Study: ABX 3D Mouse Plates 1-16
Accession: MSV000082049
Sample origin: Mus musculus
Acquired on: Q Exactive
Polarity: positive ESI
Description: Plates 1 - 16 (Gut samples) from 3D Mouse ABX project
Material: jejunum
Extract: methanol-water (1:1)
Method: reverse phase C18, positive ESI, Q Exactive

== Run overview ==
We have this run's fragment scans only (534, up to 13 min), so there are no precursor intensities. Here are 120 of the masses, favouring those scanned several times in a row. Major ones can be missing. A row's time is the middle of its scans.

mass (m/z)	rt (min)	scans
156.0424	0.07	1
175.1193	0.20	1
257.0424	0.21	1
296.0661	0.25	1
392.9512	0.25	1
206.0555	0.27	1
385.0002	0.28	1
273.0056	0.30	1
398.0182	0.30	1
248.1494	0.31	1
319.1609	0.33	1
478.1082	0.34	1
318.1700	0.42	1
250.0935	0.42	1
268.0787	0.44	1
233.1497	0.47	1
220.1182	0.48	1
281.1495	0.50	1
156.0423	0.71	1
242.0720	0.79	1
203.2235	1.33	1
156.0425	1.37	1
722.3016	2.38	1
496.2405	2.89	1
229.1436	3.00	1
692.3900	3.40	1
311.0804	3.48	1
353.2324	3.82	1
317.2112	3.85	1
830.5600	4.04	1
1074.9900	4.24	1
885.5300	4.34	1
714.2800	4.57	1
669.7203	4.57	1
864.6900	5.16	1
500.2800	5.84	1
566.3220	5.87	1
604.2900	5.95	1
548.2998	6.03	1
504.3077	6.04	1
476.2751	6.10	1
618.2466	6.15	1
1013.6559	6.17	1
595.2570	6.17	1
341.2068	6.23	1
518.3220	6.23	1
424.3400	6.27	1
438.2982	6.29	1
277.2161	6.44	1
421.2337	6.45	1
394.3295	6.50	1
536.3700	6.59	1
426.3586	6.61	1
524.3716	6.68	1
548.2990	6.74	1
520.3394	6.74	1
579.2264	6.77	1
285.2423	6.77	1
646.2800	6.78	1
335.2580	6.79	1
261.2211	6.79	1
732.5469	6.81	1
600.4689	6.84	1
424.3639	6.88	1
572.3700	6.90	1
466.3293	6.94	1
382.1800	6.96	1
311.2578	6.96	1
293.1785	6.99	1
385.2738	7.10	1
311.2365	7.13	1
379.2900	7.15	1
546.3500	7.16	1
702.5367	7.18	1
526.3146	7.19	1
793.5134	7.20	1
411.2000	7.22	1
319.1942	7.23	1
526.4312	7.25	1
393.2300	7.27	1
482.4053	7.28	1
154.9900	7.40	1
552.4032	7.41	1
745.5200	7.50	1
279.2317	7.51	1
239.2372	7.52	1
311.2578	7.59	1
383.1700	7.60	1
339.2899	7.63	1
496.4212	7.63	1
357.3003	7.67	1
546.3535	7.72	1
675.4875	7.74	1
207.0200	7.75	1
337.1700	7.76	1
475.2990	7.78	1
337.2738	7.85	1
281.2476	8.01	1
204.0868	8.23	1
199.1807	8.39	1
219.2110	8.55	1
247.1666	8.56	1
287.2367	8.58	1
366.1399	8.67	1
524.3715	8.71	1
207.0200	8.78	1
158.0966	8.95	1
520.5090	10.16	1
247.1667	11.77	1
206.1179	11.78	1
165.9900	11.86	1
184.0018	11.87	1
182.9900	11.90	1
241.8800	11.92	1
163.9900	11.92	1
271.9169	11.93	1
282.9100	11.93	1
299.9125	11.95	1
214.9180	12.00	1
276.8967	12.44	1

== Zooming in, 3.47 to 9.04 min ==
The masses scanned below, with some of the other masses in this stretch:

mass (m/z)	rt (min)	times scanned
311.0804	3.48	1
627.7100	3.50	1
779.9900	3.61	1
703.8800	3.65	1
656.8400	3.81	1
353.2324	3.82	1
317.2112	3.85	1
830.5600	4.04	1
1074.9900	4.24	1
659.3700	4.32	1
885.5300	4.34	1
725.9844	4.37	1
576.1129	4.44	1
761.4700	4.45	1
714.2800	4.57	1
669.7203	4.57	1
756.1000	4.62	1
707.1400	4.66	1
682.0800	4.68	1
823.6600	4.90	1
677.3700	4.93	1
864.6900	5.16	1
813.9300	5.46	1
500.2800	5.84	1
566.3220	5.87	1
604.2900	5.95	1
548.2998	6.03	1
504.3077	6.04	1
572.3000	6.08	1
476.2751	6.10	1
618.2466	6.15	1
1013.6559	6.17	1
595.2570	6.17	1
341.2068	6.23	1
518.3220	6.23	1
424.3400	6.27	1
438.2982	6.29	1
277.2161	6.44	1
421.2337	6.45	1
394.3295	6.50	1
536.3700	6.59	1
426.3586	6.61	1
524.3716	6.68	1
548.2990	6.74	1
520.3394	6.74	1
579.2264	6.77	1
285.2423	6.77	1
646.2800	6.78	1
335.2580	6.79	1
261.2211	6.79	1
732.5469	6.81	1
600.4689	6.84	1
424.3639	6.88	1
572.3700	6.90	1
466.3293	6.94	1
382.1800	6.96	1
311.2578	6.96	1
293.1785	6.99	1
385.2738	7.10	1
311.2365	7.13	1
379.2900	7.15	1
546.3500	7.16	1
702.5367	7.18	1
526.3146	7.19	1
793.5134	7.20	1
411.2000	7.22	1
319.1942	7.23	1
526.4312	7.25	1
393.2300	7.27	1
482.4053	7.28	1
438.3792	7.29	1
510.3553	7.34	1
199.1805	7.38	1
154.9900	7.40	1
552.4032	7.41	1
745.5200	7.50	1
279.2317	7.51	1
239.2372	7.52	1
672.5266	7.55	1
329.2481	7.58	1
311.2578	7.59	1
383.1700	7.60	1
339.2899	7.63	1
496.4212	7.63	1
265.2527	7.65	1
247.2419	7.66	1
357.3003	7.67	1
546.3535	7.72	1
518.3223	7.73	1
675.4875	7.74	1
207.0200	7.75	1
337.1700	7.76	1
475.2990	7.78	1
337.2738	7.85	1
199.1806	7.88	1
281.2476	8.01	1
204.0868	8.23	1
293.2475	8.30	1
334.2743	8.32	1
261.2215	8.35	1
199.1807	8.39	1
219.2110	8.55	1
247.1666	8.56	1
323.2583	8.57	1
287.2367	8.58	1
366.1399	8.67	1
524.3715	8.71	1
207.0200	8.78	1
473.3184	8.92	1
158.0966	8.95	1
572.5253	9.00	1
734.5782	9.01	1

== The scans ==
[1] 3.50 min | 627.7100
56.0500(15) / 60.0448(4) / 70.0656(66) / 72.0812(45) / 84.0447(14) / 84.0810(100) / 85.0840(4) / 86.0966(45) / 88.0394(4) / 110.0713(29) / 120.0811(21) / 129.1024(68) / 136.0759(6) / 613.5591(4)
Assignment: Small ions: 136.0759 C8H10NO+, 129.1024 C6H13N2O+, 120.0811 C8H10N+, 110.0713 C5H8N3+, 86.0966 C5H12N+, 84.0810 C5H10N+, 84.0447 C4H6NO+, 72.0812 C4H10N+, 70.0656 C4H8N+, 56.0500 C3H6N+. Formula: undetermined. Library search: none.

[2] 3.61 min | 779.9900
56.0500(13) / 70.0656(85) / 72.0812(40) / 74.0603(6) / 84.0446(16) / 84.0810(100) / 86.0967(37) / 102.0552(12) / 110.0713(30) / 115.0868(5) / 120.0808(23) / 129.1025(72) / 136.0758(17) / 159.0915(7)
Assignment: Small ions: 159.0915 C10H11N2+, 136.0758 C8H10NO+, 129.1025 C6H13N2O+, 120.0808 C8H10N+, 110.0713 C5H8N3+, 102.0552 C4H8NO2+, 86.0967 C5H12N+, 84.0810 C5H10N+, 84.0446 C4H6NO+, 74.0603 C3H8NO+, 72.0812 C4H10N+, 70.0656 C4H8N+, 56.0500 C3H6N+. Formula: undetermined. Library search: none.

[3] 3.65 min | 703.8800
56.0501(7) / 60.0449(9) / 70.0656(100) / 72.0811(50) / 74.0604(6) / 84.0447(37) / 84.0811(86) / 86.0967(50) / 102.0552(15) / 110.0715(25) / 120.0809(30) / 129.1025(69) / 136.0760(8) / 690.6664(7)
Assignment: Small ions: 136.0760 C8H10NO+, 129.1025 C6H13N2O+, 120.0809 C8H10N+, 110.0715 C5H8N3+, 102.0552 C4H8NO2+, 86.0967 C5H12N+, 84.0811 C5H10N+, 84.0447 C4H6NO+, 74.0604 C3H8NO+, 72.0811 C4H10N+, 70.0656 C4H8N+, 60.0449 C2H6NO+, 56.0501 C3H6N+. Formula: undetermined. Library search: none.

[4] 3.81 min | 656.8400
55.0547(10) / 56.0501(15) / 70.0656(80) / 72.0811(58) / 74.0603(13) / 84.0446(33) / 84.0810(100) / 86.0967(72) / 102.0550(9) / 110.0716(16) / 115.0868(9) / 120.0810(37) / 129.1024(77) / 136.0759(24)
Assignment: Small ions: 136.0759 C8H10NO+, 129.1024 C6H13N2O+, 120.0810 C8H10N+, 115.0868 C5H11N2O+, 110.0716 C5H8N3+, 102.0550 C4H8NO2+, 86.0967 C5H12N+, 84.0810 C5H10N+, 84.0446 C4H6NO+, 74.0603 C3H8NO+, 72.0811 C4H10N+, 70.0656 C4H8N+, 56.0501 C3H6N+, 55.0547 C4H7+. Formula: undetermined. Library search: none.

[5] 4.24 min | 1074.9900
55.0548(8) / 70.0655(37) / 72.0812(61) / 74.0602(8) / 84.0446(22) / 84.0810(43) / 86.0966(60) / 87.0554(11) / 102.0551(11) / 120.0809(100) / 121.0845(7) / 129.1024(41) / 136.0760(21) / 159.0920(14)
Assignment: Small ions: 159.0920 C10H11N2+, 136.0760 C8H10NO+, 129.1024 C6H13N2O+, 120.0809 C8H10N+, 102.0551 C4H8NO2+, 87.0554 C3H7N2O+, 86.0966 C5H12N+, 84.0810 C5H10N+, 84.0446 C4H6NO+, 74.0602 C3H8NO+, 72.0812 C4H10N+, 70.0655 C4H8N+, 55.0548 C4H7+. Formula: undetermined. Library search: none.

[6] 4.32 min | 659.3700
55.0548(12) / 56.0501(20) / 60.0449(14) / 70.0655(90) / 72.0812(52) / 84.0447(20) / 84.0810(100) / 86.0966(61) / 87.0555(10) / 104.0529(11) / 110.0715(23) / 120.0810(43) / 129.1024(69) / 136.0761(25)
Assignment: Small ions: 136.0761 C8H10NO+, 129.1024 C6H13N2O+, 120.0810 C8H10N+, 110.0715 C5H8N3+, 87.0555 C3H7N2O+, 86.0966 C5H12N+, 84.0810 C5H10N+, 84.0447 C4H6NO+, 72.0812 C4H10N+, 70.0655 C4H8N+, 60.0449 C2H6NO+, 56.0501 C3H6N+, 55.0548 C4H7+. Formula: undetermined. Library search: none.

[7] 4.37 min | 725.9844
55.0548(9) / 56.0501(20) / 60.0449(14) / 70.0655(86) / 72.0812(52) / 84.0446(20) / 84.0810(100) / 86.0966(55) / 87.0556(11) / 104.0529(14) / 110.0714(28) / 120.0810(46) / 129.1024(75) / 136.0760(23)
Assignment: Small ions: 136.0760 C8H10NO+, 129.1024 C6H13N2O+, 120.0810 C8H10N+, 110.0714 C5H8N3+, 87.0556 C3H7N2O+, 86.0966 C5H12N+, 84.0810 C5H10N+, 84.0446 C4H6NO+, 72.0812 C4H10N+, 70.0655 C4H8N+, 60.0449 C2H6NO+, 56.0501 C3H6N+, 55.0548 C4H7+. Formula: undetermined. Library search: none.

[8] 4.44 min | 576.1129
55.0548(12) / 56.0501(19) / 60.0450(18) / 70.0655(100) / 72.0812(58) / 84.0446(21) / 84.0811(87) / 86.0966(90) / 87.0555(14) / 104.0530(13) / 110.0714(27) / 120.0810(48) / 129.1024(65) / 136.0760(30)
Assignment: Small ions: 136.0760 C8H10NO+, 129.1024 C6H13N2O+, 120.0810 C8H10N+, 110.0714 C5H8N3+, 87.0555 C3H7N2O+, 86.0966 C5H12N+, 84.0811 C5H10N+, 84.0446 C4H6NO+, 72.0812 C4H10N+, 70.0655 C4H8N+, 60.0450 C2H6NO+, 56.0501 C3H6N+, 55.0548 C4H7+. Formula: undetermined. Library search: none.

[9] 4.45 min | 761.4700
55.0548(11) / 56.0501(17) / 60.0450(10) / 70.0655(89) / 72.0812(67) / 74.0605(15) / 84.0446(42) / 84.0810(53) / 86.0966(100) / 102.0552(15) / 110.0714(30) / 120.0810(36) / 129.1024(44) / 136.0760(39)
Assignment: Small ions: 136.0760 C8H10NO+, 129.1024 C6H13N2O+, 120.0810 C8H10N+, 110.0714 C5H8N3+, 102.0552 C4H8NO2+, 86.0966 C5H12N+, 84.0810 C5H10N+, 84.0446 C4H6NO+, 74.0605 C3H8NO+, 72.0812 C4H10N+, 70.0655 C4H8N+, 60.0450 C2H6NO+, 56.0501 C3H6N+, 55.0548 C4H7+. Formula: undetermined. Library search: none.

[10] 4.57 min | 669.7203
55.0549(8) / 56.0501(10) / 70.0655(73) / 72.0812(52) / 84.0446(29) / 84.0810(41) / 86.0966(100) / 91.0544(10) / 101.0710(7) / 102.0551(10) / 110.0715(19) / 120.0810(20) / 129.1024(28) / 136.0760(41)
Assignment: Small ions: 136.0760 C8H10NO+, 129.1024 C6H13N2O+, 120.0810 C8H10N+, 110.0715 C5H8N3+, 102.0551 C4H8NO2+, 101.0710 C4H9N2O+, 91.0544 C7H7+, 86.0966 C5H12N+, 84.0810 C5H10N+, 84.0446 C4H6NO+, 72.0812 C4H10N+, 70.0655 C4H8N+, 56.0501 C3H6N+, 55.0549 C4H7+. Formula: undetermined. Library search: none.

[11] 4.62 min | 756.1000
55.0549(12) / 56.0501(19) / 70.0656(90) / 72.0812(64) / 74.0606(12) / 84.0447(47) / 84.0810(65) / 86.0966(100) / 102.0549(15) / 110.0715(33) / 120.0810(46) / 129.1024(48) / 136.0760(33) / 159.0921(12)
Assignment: Small ions: 159.0921 C10H11N2+, 136.0760 C8H10NO+, 129.1024 C6H13N2O+, 120.0810 C8H10N+, 110.0715 C5H8N3+, 102.0549 C4H8NO2+, 86.0966 C5H12N+, 84.0810 C5H10N+, 84.0447 C4H6NO+, 74.0606 C3H8NO+, 72.0812 C4H10N+, 70.0656 C4H8N+, 56.0501 C3H6N+, 55.0549 C4H7+. Formula: undetermined. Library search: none.

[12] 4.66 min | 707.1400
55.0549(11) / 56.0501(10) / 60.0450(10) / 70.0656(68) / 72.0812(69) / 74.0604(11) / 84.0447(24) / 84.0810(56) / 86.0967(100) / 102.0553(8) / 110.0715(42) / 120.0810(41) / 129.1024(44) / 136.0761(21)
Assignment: Small ions: 136.0761 C8H10NO+, 129.1024 C6H13N2O+, 120.0810 C8H10N+, 110.0715 C5H8N3+, 102.0553 C4H8NO2+, 86.0967 C5H12N+, 84.0810 C5H10N+, 84.0447 C4H6NO+, 74.0604 C3H8NO+, 72.0812 C4H10N+, 70.0656 C4H8N+, 60.0450 C2H6NO+, 56.0501 C3H6N+, 55.0549 C4H7+. Formula: undetermined. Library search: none.

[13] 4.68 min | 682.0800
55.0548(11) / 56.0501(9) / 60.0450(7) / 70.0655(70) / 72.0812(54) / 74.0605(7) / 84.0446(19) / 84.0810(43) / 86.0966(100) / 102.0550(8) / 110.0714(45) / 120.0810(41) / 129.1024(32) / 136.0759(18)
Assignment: Small ions: 136.0759 C8H10NO+, 129.1024 C6H13N2O+, 120.0810 C8H10N+, 110.0714 C5H8N3+, 102.0550 C4H8NO2+, 86.0966 C5H12N+, 84.0810 C5H10N+, 84.0446 C4H6NO+, 74.0605 C3H8NO+, 72.0812 C4H10N+, 70.0655 C4H8N+, 60.0450 C2H6NO+, 56.0501 C3H6N+, 55.0548 C4H7+. Formula: undetermined. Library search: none.

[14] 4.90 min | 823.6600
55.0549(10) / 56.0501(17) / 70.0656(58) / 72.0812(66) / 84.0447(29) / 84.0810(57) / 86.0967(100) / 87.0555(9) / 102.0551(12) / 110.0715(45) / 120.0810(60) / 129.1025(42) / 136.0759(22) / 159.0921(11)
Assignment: Small ions: 159.0921 C10H11N2+, 136.0759 C8H10NO+, 129.1025 C6H13N2O+, 120.0810 C8H10N+, 110.0715 C5H8N3+, 102.0551 C4H8NO2+, 87.0555 C3H7N2O+, 86.0967 C5H12N+, 84.0810 C5H10N+, 84.0447 C4H6NO+, 72.0812 C4H10N+, 70.0656 C4H8N+, 56.0501 C3H6N+, 55.0549 C4H7+. Formula: undetermined. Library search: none.

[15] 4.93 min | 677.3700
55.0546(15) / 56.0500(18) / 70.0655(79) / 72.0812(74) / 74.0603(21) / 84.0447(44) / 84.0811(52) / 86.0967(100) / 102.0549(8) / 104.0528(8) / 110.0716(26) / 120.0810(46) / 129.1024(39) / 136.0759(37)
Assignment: Small ions: 136.0759 C8H10NO+, 129.1024 C6H13N2O+, 120.0810 C8H10N+, 110.0716 C5H8N3+, 102.0549 C4H8NO2+, 86.0967 C5H12N+, 84.0811 C5H10N+, 84.0447 C4H6NO+, 74.0603 C3H8NO+, 72.0812 C4H10N+, 70.0655 C4H8N+, 56.0500 C3H6N+, 55.0546 C4H7+. Formula: undetermined. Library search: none.

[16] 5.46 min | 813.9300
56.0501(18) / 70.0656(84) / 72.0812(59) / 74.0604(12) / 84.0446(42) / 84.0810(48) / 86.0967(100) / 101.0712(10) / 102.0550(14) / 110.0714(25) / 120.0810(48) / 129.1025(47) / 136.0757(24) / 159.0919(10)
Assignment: Small ions: 159.0919 C10H11N2+, 136.0757 C8H10NO+, 129.1025 C6H13N2O+, 120.0810 C8H10N+, 110.0714 C5H8N3+, 102.0550 C4H8NO2+, 101.0712 C4H9N2O+, 86.0967 C5H12N+, 84.0810 C5H10N+, 84.0446 C4H6NO+, 74.0604 C3H8NO+, 72.0812 C4H10N+, 70.0656 C4H8N+, 56.0501 C3H6N+. Formula: undetermined. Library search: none.

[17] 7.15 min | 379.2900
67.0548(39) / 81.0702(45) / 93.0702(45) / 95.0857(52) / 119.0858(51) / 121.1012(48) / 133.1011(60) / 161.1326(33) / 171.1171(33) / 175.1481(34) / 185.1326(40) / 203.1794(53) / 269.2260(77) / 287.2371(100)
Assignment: Small ions: 171.1171 C13H15+, 161.1326 C12H17+, 133.1011 C10H13+, 121.1012 C9H13+, 119.0858 C9H11+, 95.0857 C7H11+, 93.0702 C7H9+, 81.0702 C6H9+, 67.0548 C5H7+. Formula: undetermined. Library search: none.

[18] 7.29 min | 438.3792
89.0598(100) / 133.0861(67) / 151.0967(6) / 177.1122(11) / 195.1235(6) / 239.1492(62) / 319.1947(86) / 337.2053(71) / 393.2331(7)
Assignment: Ion C23H52NO6+, likely [M+NH4]+ of C23H48O6; structure open. (p = 0.97). Likely class: Organooxygen compounds.
Annotated peaks: 151.0967 = C6H15O4+; 195.1235 = C8H19O5+; 239.1492 = C10H23O6+
Candidates for C23H48O6 [M+NH4]+, with the chance of each: 2-[2-[2-[2-(2-tridecoxyethoxy)ethoxy]ethoxy]ethoxy]ethanol, CCCCCCCCCCCCCOCCOCCOCCOCCOCCO 14%; CCCCCCCCCCCC(C)OCCOCCOCCOCCOCCO (in silico) 9%; CCCCCCCC(CCCCC)OCCOCCOCCOCCOCCO 3%; not listed 74%

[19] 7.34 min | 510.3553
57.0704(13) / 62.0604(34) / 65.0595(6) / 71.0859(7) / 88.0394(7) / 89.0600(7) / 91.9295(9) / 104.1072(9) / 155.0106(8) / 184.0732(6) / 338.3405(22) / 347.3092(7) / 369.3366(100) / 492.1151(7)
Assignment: Composition C25H53NO7P+; not identified further. (p = 1.00). Likely class: Glycerophospholipids.
Annotated peaks: 57.0704 = C4H9+; 62.0604 = C2H8NO+; 71.0859 = C5H11+; 88.0394 = C3H6NO2+; 104.1072 = C5H14NO+; 155.0106 = C3H8O5P+; 184.0732 = C5H15NO4P+; 369.3366 = C23H45O3+

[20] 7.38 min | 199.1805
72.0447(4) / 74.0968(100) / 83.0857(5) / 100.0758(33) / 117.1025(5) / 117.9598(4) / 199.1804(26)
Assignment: Ion C11H23N2O+, likely [M+H]+ of C11H22N2O; structure open. (p = 0.96). Likely class: Organic carbonic acids and derivatives.
Annotated peaks: 72.0447 = C3H6NO+; 74.0968 = C4H12N+; 83.0857 = C6H11+; 100.0758 = C5H10NO+ (C6H13N lost); 117.1025 = C5H13N2O+ (C6H10 lost); 199.1804 = C11H23N2O+ precursor
Candidates for C11H22N2O [M+H]+, with the chance of each: 3-cyclohexyl-1,1-diethylurea, CCN(CC)C(=O)NC1CCCCC1 20%; not listed 80%

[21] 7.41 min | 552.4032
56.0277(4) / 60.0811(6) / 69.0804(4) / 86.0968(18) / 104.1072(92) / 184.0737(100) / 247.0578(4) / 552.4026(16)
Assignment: LPC 20:0, C28H58NO7P, [M+H]+; lysophosphatidylcholine by its class-specific fragments. The spectrum gives chain length, not branching or attachment site.
Annotated peaks: 60.0811 = C3H10N+; 86.0968 = C5H12N+; 104.1072 = C5H14NO+; 184.0737 = C5H15NO4P+; 552.4026 = C28H59NO7P+ precursor

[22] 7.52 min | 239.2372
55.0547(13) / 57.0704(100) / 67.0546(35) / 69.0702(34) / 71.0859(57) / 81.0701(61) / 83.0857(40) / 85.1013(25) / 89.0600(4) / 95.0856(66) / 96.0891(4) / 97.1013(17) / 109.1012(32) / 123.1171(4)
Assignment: Composition C16H31O+; not identified further. (p = 1.00). Likely class: Fatty Acyls.
Annotated peaks: 55.0547 = C4H7+; 57.0704 = C4H9+; 67.0546 = C5H7+; 69.0702 = C5H9+; 71.0859 = C5H11+; 81.0701 = C6H9+; 83.0857 = C6H11+; 85.1013 = C6H13+; 95.0856 = C7H11+; 97.1013 = C7H13+; 109.1012 = C8H13+

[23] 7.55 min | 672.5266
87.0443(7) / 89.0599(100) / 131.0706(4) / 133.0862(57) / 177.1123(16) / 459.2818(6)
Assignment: Ion C34H74NO11+, likely [M+NH4]+ of C34H70O11; structure open. (p = 0.92). Likely class: Organooxygen compounds.
Annotated peaks: 87.0443 = C4H7O2+; 89.0599 = C4H9O2+; 133.0862 = C6H13O3+; 177.1123 = C8H17O4+; 459.2818 = C20H43O11+
Candidates for C34H70O11 [M+NH4]+, with the chance of each: CCCCCCCCCCCCCCOCCOCCOCCOCCOCCOCCOCCOCCOCCOCCO 28%; CCCCCCCCCCCCC(C)OCCOCCOCCOCCOCCOCCOCCOCCOCCOCCO (in silico) 5%; not listed 67%

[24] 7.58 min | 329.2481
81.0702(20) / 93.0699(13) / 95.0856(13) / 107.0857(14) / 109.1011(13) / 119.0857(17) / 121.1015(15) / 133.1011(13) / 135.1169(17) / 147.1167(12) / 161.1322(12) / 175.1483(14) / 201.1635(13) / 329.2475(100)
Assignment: Composition C22H33O2+; not identified further. (p = 1.00). Likely class: Fatty Acyls.
Annotated peaks: 81.0702 = C6H9+; 93.0699 = C7H9+; 95.0856 = C7H11+; 107.0857 = C8H11+; 109.1011 = C8H13+; 119.0857 = C9H11+; 121.1015 = C9H13+; 133.1011 = C10H13+; 135.1169 = C10H15+; 147.1167 = C11H15+; 161.1322 = C12H17+; 175.1483 = C13H19+; 201.1635 = C15H21+; 329.2475 = C22H33O2+ precursor

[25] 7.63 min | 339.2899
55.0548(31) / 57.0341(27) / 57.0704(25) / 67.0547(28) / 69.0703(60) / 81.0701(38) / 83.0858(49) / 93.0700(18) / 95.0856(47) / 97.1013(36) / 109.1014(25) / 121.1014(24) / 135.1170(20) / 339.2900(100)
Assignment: Composition C21H39O3+; not identified further. (p = 1.00). Likely class: Glycerolipids.
Annotated peaks: 55.0548 = C4H7+; 57.0341 = C3H5O+; 57.0704 = C4H9+; 67.0547 = C5H7+; 69.0703 = C5H9+; 81.0701 = C6H9+; 83.0858 = C6H11+; 93.0700 = C7H9+; 95.0856 = C7H11+; 97.1013 = C7H13+; 109.1014 = C8H13+; 121.1014 = C9H13+; 135.1170 = C10H15+; 339.2900 = C21H39O3+ precursor

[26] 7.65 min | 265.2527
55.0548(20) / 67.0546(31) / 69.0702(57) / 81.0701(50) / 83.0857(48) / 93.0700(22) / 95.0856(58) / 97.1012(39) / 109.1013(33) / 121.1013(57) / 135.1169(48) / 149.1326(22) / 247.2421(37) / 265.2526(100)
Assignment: Composition C18H33O+; not identified further. (p = 1.00). Likely class: Fatty Acyls.
Annotated peaks: 55.0548 = C4H7+; 67.0546 = C5H7+; 69.0702 = C5H9+; 81.0701 = C6H9+; 83.0857 = C6H11+; 93.0700 = C7H9+; 95.0856 = C7H11+; 97.1012 = C7H13+; 109.1013 = C8H13+; 121.1013 = C9H13+; 135.1169 = C10H15+; 149.1326 = C11H17+; 247.2421 = C18H31+ (H2O lost); 265.2526 = C18H33O+ precursor

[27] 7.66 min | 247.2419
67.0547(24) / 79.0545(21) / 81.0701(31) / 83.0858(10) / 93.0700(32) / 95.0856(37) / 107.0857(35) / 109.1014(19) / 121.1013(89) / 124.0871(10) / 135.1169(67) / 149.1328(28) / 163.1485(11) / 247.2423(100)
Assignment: Composition C18H31+; not identified further. (p = 1.00).
Annotated peaks: 67.0547 = C5H7+; 79.0545 = C6H7+; 81.0701 = C6H9+; 83.0858 = C6H11+; 93.0700 = C7H9+; 95.0856 = C7H11+; 107.0857 = C8H11+; 109.1014 = C8H13+; 121.1013 = C9H13+; 135.1169 = C10H15+; 149.1328 = C11H17+ (C7H14 lost); 163.1485 = C12H19+ (C6H12 lost); 247.2423 = C18H31+ precursor

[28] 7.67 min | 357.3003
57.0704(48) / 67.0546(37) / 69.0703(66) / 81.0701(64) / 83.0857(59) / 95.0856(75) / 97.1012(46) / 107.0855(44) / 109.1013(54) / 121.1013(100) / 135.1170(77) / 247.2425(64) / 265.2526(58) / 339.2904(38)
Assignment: Tentatively the lipid MG 18:1 (C21H40O4, [M+H]+). (p = 0.51).
Annotated peaks: 57.0704 = C4H9+; 67.0546 = C5H7+; 69.0703 = C5H9+; 81.0701 = C6H9+; 83.0857 = C6H11+; 95.0856 = C7H11+; 97.1012 = C7H13+; 107.0855 = C8H11+; 109.1013 = C8H13+; 121.1013 = C9H13+; 135.1170 = C10H15+; 247.2425 = C18H31+; 265.2526 = C18H33O+ (C3H8O3 lost); 339.2904 = C21H39O3+ (H2O lost)

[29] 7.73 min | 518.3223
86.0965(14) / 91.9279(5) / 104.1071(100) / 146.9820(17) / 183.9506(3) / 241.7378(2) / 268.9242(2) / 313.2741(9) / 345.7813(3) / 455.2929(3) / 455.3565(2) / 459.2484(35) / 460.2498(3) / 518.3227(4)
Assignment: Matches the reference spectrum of LPC 16:0: C24H50NO7P, ion [M+Na]+. Compound class: lysophosphatidylcholine.
Annotated peaks: 86.0965 = C5H12N+; 104.1071 = C5H14NO+; 146.9820 = C2H5NaO4P+; 313.2741 = C19H37O3+; 459.2484 = C21H41NaO7P+ (C3H9N lost); 518.3227 = C24H50NNaO7P+ precursor

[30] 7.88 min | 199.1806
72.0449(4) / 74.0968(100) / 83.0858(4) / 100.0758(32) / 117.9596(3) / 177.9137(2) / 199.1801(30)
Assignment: Ion C11H23N2O+, likely [M+H]+ of C11H22N2O; structure open. (p = 0.96). Likely class: Organic carbonic acids and derivatives.
Annotated peaks: 74.0968 = C4H12N+; 100.0758 = C5H10NO+ (C6H13N lost); 199.1801 = C11H23N2O+ precursor
Candidates for C11H22N2O [M+H]+, with the chance of each: 3-cyclohexyl-1,1-diethylurea, CCN(CC)C(=O)NC1CCCCC1 20%; not listed 80%

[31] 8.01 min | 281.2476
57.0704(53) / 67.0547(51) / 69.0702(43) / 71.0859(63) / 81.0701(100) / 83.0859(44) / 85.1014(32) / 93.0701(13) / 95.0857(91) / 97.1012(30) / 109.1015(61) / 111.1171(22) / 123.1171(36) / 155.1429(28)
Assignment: Composition C18H33O2+; not identified further. (p = 1.00).
Annotated peaks: 57.0704 = C4H9+; 67.0547 = C5H7+; 69.0702 = C5H9+; 71.0859 = C5H11+; 81.0701 = C6H9+; 83.0859 = C6H11+; 85.1014 = C6H13+; 93.0701 = C7H9+; 95.0857 = C7H11+; 97.1012 = C7H13+; 109.1015 = C8H13+; 111.1171 = C8H15+; 123.1171 = C9H15+; 155.1429 = C10H19O+

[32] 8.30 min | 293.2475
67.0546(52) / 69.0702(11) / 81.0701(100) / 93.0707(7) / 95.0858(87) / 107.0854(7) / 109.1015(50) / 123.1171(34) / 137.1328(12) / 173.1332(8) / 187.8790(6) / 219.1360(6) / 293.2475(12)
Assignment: Composition C19H33O2+; not identified further. (p = 1.00). Likely class: Fatty Acyls.
Annotated peaks: 67.0546 = C5H7+; 69.0702 = C5H9+; 81.0701 = C6H9+; 93.0707 = C7H9+; 95.0858 = C7H11+; 107.0854 = C8H11+; 109.1015 = C8H13+; 123.1171 = C9H15+; 137.1328 = C10H17+; 293.2475 = C19H33O2+ precursor

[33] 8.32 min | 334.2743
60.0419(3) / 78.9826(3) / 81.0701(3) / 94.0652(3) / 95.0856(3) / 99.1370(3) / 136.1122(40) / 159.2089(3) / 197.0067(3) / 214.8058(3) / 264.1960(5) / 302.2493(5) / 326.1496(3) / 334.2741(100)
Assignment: Composition C21H36NO2+; not identified further. (p = 1.00).
Annotated peaks: 81.0701 = C6H9+; 94.0652 = C6H8N+; 95.0856 = C7H11+; 136.1122 = C9H14N+; 264.1960 = C16H26NO2+ (C5H10 lost); 302.2493 = C20H32NO+ (CH4O lost); 334.2741 = C21H36NO2+ precursor

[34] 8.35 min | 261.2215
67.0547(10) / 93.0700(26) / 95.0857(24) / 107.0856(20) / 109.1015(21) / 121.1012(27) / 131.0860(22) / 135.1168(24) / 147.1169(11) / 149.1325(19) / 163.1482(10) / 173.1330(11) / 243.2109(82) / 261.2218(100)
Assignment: Composition C18H29O+; not identified further. (p = 1.00). Likely class: Fatty Acyls.
Annotated peaks: 67.0547 = C5H7+; 93.0700 = C7H9+; 95.0857 = C7H11+; 107.0856 = C8H11+; 109.1015 = C8H13+; 121.1012 = C9H13+; 131.0860 = C10H11+; 135.1168 = C10H15+; 147.1169 = C11H15+; 149.1325 = C11H17+; 163.1482 = C12H19+ (C6H10O lost); 173.1330 = C13H17+ (C5H12O lost); 243.2109 = C18H27+ (H2O lost); 261.2218 = C18H29O+ precursor

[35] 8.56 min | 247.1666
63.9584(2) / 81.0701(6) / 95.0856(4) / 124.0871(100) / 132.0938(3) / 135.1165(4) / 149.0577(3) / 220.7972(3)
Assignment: Composition C12H19N6+; not identified further. (p = 0.98).
Annotated peaks: 81.0701 = C6H9+; 95.0856 = C7H11+; 124.0871 = C6H10N3+

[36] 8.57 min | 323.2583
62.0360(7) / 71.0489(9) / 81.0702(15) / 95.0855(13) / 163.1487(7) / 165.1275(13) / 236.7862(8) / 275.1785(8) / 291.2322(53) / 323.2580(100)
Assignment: Composition C20H35O3+; not identified further. (p = 0.98). Likely class: Fatty Acyls.
Annotated peaks: 71.0489 = C4H7O+; 81.0702 = C6H9+; 95.0855 = C7H11+; 163.1487 = C12H19+; 165.1275 = C11H17O+; 291.2322 = C19H31O2+ (CH4O lost); 323.2580 = C20H35O3+ precursor
Candidates for C20H34O3 [M+H]+, with the chance of each: methyl 9-(3-methyl-5-pentylfuran-2-yl)nonanoate, CCCCCc1cc(C)c(CCCCCCCCC(=O)OC)o1 (in silico) 17%; methyl 8-(5-hexyl-4-methylfuran-2-yl)octanoate, CCCCCCc1oc(CCCCCCCC(=O)OC)cc1C 3%; not listed 80%

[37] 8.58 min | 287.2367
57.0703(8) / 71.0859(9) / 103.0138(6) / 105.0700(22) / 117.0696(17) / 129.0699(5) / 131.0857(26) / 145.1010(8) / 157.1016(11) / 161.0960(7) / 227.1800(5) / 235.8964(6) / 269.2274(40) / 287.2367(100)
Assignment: Composition C20H31O+; not identified further. (p = 1.00).
Annotated peaks: 57.0703 = C4H9+; 71.0859 = C5H11+; 105.0700 = C8H9+; 117.0696 = C9H9+; 129.0699 = C10H9+; 131.0857 = C10H11+; 145.1010 = C11H13+; 157.1016 = C12H13+; 161.0960 = C11H13O+; 227.1800 = C17H23+ (C3H8O lost); 269.2274 = C20H29+ (H2O lost); 287.2367 = C20H31O+ precursor

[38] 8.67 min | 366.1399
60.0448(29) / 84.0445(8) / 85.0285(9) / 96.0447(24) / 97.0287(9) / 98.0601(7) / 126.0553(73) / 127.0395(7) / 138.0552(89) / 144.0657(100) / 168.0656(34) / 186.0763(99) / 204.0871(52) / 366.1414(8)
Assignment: Composition C14H24NO10+; not identified further. (p = 1.00). Likely class: Organooxygen compounds.
Annotated peaks: 60.0448 = C2H6NO+; 84.0445 = C4H6NO+; 85.0285 = C4H5O2+; 96.0447 = C5H6NO+; 97.0287 = C5H5O2+; 98.0601 = C5H8NO+; 126.0553 = C6H8NO2+; 127.0395 = C6H7O3+; 138.0552 = C7H8NO2+; 144.0657 = C6H10NO3+; 168.0656 = C8H10NO3+; 186.0763 = C8H12NO4+; 204.0871 = C8H14NO5+; 366.1414 = C14H24NO10+ precursor

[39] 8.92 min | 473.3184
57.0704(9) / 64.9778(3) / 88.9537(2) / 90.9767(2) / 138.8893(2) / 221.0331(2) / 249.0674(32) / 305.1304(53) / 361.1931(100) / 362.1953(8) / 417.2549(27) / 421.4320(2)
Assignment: Ion C29H46O3P+, likely [M+H]+ of C29H45O3P; structure open. (p = 0.92). Likely class: Benzene and substituted derivatives.
Annotated peaks: 57.0704 = C4H9+; 249.0674 = C13H14O3P+; 305.1304 = C17H22O3P+; 361.1931 = C21H30O3P+; 417.2549 = C25H38O3P+ (C4H8 lost)
Candidates for C29H45O3P [M+H]+, with the chance of each: CC(C)(C)c1ccc(OP(C)(=O)Oc2ccc(C(C)(C)C)cc2C(C)(C)C)c(C(C)(C)C)c1 25%; bis(2,4-ditert-butylphenyl) methyl phosphite, COP(Oc1ccc(C(C)(C)C)cc1C(C)(C)C)Oc1ccc(C(C)(C)C)cc1C(C)(C)C 14%; Cc1cc(C(C)(C)C)c(OP(O)Oc2ccc(C(C)(C)C)cc2C(C)(C)C)c(C(C)(C)C)c1 11%; not listed 50%

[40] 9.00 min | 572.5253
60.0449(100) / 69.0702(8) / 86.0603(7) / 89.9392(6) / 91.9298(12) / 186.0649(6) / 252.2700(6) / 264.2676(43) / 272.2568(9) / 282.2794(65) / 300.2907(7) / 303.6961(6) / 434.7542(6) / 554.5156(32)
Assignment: Ion C34H70NO5+, likely [M+H]+ of C34H69NO5; structure open. (p = 0.95). Likely class: Sphingolipids.
Annotated peaks: 60.0449 = C2H6NO+; 69.0702 = C5H9+; 86.0603 = C4H8NO+; 252.2700 = C17H34N+; 282.2794 = C18H36NO+; 300.2907 = C18H38NO2+; 554.5156 = C34H68NO4+ (H2O lost)

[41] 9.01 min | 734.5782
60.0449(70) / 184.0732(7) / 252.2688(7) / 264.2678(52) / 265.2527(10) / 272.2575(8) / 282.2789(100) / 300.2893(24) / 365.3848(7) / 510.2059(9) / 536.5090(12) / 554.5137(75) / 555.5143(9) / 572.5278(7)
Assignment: Ion C40H80NO10+, likely [M+H]+ of C40H79NO10; structure open. (p = 0.98).
Annotated peaks: 60.0449 = C2H6NO+; 252.2688 = C17H34N+; 264.2678 = C18H34N+; 265.2527 = C18H33O+; 282.2789 = C18H36NO+; 300.2893 = C18H38NO2+; 554.5137 = C34H68NO4+; 572.5278 = C34H70NO5+

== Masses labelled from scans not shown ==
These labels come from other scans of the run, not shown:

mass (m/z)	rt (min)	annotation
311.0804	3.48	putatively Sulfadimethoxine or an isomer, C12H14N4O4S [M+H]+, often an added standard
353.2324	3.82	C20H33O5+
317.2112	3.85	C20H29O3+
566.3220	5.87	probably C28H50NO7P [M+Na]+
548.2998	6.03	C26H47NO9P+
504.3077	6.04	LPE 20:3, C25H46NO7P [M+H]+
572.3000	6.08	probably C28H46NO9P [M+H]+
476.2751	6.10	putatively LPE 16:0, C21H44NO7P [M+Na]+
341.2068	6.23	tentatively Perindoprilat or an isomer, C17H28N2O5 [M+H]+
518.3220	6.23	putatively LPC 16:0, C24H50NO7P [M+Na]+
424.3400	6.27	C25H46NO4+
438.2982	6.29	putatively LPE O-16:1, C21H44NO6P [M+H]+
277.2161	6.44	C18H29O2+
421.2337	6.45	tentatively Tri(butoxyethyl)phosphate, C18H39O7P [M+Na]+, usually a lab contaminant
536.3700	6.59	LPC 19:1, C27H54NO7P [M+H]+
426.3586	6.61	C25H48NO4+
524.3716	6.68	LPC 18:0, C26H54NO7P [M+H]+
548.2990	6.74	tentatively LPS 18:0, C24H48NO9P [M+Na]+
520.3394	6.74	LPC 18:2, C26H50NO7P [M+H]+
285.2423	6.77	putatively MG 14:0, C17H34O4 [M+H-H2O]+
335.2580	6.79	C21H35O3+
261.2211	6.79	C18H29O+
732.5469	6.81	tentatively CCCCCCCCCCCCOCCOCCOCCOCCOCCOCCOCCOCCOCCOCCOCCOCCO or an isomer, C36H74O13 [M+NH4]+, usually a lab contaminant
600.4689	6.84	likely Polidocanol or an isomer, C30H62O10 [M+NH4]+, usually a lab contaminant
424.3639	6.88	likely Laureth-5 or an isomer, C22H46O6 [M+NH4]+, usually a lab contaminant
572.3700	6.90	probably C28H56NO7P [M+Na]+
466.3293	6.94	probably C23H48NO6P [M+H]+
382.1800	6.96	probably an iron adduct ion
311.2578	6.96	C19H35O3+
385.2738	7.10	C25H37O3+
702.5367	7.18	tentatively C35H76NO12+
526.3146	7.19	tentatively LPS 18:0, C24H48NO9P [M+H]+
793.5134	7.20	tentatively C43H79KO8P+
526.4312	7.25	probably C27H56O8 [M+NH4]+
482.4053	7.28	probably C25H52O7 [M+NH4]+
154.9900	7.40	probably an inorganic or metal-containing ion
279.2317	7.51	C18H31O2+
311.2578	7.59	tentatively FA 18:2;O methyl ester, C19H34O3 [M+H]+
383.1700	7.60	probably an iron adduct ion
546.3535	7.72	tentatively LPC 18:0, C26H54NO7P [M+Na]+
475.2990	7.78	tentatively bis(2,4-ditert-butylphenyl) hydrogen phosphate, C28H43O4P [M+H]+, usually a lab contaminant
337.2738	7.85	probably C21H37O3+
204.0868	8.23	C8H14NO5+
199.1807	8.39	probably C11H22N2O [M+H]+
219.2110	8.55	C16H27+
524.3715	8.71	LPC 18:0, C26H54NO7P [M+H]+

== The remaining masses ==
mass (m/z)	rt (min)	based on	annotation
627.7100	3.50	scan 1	no label
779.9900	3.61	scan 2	no label
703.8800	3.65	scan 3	no label
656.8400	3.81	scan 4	no label
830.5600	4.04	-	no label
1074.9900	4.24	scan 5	no label
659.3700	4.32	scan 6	no label
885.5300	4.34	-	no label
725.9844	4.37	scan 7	no label
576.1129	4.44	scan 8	no label
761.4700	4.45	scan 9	no label
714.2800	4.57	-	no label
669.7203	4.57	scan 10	no label
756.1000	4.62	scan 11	no label
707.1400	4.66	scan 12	no label
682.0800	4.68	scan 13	no label
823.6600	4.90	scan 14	no label
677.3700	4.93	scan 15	no label
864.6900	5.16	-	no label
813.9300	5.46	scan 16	no label
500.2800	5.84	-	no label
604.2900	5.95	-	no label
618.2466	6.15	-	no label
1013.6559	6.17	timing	probably [2M+Na]+ of the molecule that gives 518.3220 (putatively LPC 16:0)
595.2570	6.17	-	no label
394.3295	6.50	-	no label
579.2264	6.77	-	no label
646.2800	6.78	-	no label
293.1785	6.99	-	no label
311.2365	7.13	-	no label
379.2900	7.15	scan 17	no label
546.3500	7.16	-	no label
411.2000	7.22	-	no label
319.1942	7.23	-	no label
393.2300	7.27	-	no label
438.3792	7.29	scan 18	probably C23H48O6 [M+NH4]+
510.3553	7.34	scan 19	C25H53NO7P+
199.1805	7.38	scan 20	probably C11H22N2O [M+H]+
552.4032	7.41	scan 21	LPC 20:0, C28H58NO7P [M+H]+
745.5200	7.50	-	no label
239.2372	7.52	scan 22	C16H31O+
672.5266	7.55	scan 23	probably C34H70O11 [M+NH4]+, in a PEG-type series, so probably a contaminant
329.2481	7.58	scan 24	C22H33O2+
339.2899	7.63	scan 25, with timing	probably [M+H-H2O]+ of the molecule that gives 357.3003 (tentatively MG 18:1)
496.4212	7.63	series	likely a PEG-type polymer or detergent, in a series 44.026 Da apart in neutral mass
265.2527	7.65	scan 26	C18H33O+
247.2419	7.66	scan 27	C18H31+
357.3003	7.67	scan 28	tentatively MG 18:1, C21H40O4 [M+H]+
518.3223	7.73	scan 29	putatively LPC 16:0, C24H50NO7P [M+Na]+
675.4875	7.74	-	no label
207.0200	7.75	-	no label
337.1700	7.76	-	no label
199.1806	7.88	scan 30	probably C11H22N2O [M+H]+
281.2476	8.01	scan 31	C18H33O2+
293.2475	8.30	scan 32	C19H33O2+
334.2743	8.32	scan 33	C21H36NO2+
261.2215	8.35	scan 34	C18H29O+
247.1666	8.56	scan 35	C12H19N6+
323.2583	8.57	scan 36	C20H35O3+
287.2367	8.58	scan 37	C20H31O+
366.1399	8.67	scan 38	C14H24NO10+
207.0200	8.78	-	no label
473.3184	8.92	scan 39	probably C29H45O3P [M+H]+
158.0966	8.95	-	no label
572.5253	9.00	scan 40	probably C34H69NO5 [M+H]+
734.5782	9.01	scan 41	probably C40H79NO10 [M+H]+

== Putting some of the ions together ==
- At 6.23 min, 2 masses probably come from one molecule, putatively LPC 16:0 (C24H50NO7P): 518.3220 [M+Na]+ and 1013.6559 [2M+Na]+.
- At 7.67 min, 2 masses probably come from one molecule, tentatively MG 18:1 (C21H40O4): 357.3003 [M+H]+ and 339.2899 [M+H-H2O]+.